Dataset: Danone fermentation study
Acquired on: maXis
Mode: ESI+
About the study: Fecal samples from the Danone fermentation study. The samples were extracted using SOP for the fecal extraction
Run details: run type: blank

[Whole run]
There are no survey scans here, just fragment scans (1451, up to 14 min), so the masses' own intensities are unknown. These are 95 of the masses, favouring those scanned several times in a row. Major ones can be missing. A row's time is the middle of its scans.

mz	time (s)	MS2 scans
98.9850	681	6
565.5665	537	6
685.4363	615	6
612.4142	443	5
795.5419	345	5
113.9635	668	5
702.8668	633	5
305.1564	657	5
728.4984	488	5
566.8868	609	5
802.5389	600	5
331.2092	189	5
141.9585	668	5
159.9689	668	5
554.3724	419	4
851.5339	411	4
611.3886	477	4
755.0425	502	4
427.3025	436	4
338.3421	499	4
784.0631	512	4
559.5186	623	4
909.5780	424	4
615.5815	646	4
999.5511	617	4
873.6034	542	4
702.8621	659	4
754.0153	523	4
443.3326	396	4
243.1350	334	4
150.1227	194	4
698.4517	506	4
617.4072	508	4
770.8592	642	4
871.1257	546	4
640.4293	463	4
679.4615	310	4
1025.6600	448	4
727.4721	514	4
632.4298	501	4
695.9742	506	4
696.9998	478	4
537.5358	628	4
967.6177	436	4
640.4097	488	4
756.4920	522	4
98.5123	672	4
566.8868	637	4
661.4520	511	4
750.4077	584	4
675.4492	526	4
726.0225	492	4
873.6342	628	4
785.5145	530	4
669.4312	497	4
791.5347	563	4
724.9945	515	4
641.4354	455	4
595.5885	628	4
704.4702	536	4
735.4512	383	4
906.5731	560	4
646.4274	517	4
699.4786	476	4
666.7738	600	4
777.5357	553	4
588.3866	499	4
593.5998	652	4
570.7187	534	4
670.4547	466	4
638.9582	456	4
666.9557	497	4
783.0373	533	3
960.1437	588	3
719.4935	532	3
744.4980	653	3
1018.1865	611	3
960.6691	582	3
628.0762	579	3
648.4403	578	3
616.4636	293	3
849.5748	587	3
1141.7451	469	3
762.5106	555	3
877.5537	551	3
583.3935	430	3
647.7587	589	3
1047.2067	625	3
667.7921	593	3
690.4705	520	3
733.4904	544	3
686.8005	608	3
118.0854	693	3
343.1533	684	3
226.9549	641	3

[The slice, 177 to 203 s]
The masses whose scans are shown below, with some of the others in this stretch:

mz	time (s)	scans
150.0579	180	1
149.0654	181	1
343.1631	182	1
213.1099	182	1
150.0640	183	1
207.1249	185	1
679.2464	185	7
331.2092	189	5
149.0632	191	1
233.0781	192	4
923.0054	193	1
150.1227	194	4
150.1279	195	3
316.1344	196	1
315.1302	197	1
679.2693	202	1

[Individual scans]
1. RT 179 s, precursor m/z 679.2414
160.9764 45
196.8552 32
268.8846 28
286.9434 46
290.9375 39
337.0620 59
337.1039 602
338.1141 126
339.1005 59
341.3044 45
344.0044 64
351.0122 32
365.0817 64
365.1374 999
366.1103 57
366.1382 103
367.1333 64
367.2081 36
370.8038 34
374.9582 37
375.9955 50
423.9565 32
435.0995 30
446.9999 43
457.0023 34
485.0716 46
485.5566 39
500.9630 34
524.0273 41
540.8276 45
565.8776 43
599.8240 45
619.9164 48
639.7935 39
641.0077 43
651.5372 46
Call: Tentative composition C35H35N8O5S+. This scan alone may not settle the call. (p = 0.71).
Chance of each structure for C35H34N8O5S [M+H]+:
  [C-]#[N+]C(=Cc1cc2c(s1)-c1ccc(N(C)CCOC(=O)NCc3ccc(COc4nc(N)nc5nc[nH]c45)cc3)cc1C2(C)C)C(=O)OC (0.13)
  COC(=O)C(C#N)=Cc1cc2c(s1)-c1ccc(N(C)CCOC(=O)NCc3ccc(COc4nc(N)nc5nc[nH]c45)cc3)cc1C2(C)C (0.07)
  not listed (0.80)

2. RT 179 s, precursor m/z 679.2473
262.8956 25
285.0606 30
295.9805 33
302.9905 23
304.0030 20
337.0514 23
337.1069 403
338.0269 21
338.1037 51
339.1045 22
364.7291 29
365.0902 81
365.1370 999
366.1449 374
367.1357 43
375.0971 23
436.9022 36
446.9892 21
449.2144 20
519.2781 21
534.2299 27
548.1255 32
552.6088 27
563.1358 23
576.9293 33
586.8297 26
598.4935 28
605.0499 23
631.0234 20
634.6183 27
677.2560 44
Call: Tentative composition C35H35N8O5S+. This scan alone may not settle the call. (p = 0.69).
Chance of each structure for C35H34N8O5S [M+H]+:
  [C-]#[N+]C(=Cc1cc2c(s1)-c1ccc(N(C)CCOC(=O)NCc3ccc(COc4nc(N)nc5nc[nH]c45)cc3)cc1C2(C)C)C(=O)OC (0.13)
  COC(=O)C(C#N)=Cc1cc2c(s1)-c1ccc(N(C)CCOC(=O)NCc3ccc(COc4nc(N)nc5nc[nH]c45)cc3)cc1C2(C)C (0.07)
  not listed (0.80)

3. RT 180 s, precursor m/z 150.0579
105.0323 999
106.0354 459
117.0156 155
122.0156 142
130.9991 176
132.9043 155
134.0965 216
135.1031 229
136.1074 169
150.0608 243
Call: Tentative composition C5H12NO2S+.

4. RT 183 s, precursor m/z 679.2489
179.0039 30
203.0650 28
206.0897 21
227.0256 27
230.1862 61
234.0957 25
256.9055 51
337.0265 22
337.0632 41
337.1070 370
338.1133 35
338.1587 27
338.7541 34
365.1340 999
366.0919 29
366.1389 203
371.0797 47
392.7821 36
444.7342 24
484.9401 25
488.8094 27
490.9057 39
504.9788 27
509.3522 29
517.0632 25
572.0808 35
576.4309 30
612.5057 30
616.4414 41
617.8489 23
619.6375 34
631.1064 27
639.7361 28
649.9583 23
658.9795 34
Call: Tentative composition C35H35N8O5S+. This scan alone may not settle the call. (p = 0.58).
Chance of each structure for C35H34N8O5S [M+H]+:
  [C-]#[N+]C(=Cc1cc2c(s1)-c1ccc(N(C)CCOC(=O)NCc3ccc(COc4nc(N)nc5nc[nH]c45)cc3)cc1C2(C)C)C(=O)OC (0.11)
  COC(=O)C(C#N)=Cc1cc2c(s1)-c1ccc(N(C)CCOC(=O)NCc3ccc(COc4nc(N)nc5nc[nH]c45)cc3)cc1C2(C)C (0.06)
  not listed (0.83)

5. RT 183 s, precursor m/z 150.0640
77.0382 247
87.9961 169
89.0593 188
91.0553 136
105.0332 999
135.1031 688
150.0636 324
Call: Fragments with one fitting formula: 89.0593 C4H9O2+, 77.0382 C6H5+. Commonly read as 89.0593 (polyethylene glycol unit), though other structures fit.

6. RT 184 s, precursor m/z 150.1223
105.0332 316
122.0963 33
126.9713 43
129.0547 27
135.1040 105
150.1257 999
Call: Unassigned.

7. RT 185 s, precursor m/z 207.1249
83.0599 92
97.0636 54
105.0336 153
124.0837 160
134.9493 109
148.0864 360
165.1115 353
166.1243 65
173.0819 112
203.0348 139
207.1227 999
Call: Tentative composition C10H15N4O+. This scan alone may not settle the call.

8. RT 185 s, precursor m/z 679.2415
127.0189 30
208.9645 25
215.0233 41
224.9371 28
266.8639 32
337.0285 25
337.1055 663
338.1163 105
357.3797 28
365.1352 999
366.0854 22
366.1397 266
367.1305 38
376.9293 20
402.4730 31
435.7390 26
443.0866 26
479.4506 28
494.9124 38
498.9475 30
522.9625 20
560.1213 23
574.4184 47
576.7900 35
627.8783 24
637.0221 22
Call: Tentative composition C35H35N8O5S+. This scan alone may not settle the call. (p = 0.69).
Chance of each structure for C35H34N8O5S [M+H]+:
  [C-]#[N+]C(=Cc1cc2c(s1)-c1ccc(N(C)CCOC(=O)NCc3ccc(COc4nc(N)nc5nc[nH]c45)cc3)cc1C2(C)C)C(=O)OC (0.13)
  COC(=O)C(C#N)=Cc1cc2c(s1)-c1ccc(N(C)CCOC(=O)NCc3ccc(COc4nc(N)nc5nc[nH]c45)cc3)cc1C2(C)C (0.07)
  not listed (0.80)

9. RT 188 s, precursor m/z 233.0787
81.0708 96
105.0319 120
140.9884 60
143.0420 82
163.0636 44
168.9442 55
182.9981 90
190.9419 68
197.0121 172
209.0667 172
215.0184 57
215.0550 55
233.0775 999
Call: Composition C11H14NaO4+; not identified further. Another ion of the same compound would help confirm this.

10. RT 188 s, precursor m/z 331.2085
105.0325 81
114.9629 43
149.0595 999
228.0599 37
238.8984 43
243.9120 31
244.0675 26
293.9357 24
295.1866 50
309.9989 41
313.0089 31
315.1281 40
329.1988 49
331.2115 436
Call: Ranked ion formulas (unconfirmed): C15H32NaO6+, score 0.09.

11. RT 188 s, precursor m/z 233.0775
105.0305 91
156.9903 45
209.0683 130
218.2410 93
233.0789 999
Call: Composition C11H14NaO4+; not identified further. Another ion of the same compound would help confirm this.

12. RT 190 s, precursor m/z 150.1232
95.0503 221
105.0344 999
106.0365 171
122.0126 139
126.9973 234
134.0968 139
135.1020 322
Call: Unknown.

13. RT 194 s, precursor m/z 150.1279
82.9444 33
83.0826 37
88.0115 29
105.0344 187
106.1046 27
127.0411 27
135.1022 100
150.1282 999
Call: Tentative composition C10H16N+.

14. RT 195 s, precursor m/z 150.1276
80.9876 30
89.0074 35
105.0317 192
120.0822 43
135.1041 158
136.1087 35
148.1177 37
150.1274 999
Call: Composition C10H16N+; not identified further. This scan alone may not settle the call.

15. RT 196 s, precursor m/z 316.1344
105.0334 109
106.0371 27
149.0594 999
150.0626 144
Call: Ranked ion formulas (unconfirmed): C21H18NO2+, score 0.09.

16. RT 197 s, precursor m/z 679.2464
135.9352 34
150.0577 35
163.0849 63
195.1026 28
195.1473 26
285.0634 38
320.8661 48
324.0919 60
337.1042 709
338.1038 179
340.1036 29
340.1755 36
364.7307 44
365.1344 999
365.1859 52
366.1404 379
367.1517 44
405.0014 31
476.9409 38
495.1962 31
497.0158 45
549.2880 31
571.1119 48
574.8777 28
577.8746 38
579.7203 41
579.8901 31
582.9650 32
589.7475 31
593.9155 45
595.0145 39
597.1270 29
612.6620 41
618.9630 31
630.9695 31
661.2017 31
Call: Tentative composition C35H35N8O5S+. This scan alone may not settle the call. (p = 0.61).
Chance of each structure for C35H34N8O5S [M+H]+:
  [C-]#[N+]C(=Cc1cc2c(s1)-c1ccc(N(C)CCOC(=O)NCc3ccc(COc4nc(N)nc5nc[nH]c45)cc3)cc1C2(C)C)C(=O)OC (0.19)
  COC(=O)C(C#N)=Cc1cc2c(s1)-c1ccc(N(C)CCOC(=O)NCc3ccc(COc4nc(N)nc5nc[nH]c45)cc3)cc1C2(C)C (0.08)
  not listed (0.73)

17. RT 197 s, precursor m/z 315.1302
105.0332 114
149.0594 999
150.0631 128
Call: Ranked ion formulas (unconfirmed): C12H19N4O6+, score 0.24.

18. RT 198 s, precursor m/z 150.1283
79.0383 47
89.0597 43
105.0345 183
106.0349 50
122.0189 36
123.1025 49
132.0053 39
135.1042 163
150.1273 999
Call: Tentative composition C10H16N+.

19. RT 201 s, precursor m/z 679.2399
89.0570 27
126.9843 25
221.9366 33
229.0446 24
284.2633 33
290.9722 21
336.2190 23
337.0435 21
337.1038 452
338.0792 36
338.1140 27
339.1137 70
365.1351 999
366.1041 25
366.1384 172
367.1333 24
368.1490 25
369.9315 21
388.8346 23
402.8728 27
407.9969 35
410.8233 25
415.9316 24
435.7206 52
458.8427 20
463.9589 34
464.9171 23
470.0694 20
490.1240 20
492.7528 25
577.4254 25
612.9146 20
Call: Tentative composition C35H35N8O5S+. This scan alone may not settle the call. (p = 0.61).
Chance of each structure for C35H34N8O5S [M+H]+:
  [C-]#[N+]C(=Cc1cc2c(s1)-c1ccc(N(C)CCOC(=O)NCc3ccc(COc4nc(N)nc5nc[nH]c45)cc3)cc1C2(C)C)C(=O)OC (0.19)
  COC(=O)C(C#N)=Cc1cc2c(s1)-c1ccc(N(C)CCOC(=O)NCc3ccc(COc4nc(N)nc5nc[nH]c45)cc3)cc1C2(C)C (0.08)
  not listed (0.73)

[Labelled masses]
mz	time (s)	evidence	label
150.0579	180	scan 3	tentatively C5H12NO2S+
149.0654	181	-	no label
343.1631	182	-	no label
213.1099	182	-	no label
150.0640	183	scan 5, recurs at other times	no label (perhaps background, or a peak's tail)
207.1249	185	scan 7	tentatively C10H15N4O+
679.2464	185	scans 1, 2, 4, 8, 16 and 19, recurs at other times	tentatively C35H35N8O5S+ (perhaps background, or a peak's tail)
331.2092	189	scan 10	no label
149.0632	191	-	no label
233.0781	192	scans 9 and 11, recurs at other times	probably C11H14NaO4+ (perhaps background, or a peak's tail)
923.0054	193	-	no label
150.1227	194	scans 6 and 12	no label
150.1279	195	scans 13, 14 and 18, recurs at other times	tentatively C10H16N+ (perhaps background, or a peak's tail)
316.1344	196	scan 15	no label
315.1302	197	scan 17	no label
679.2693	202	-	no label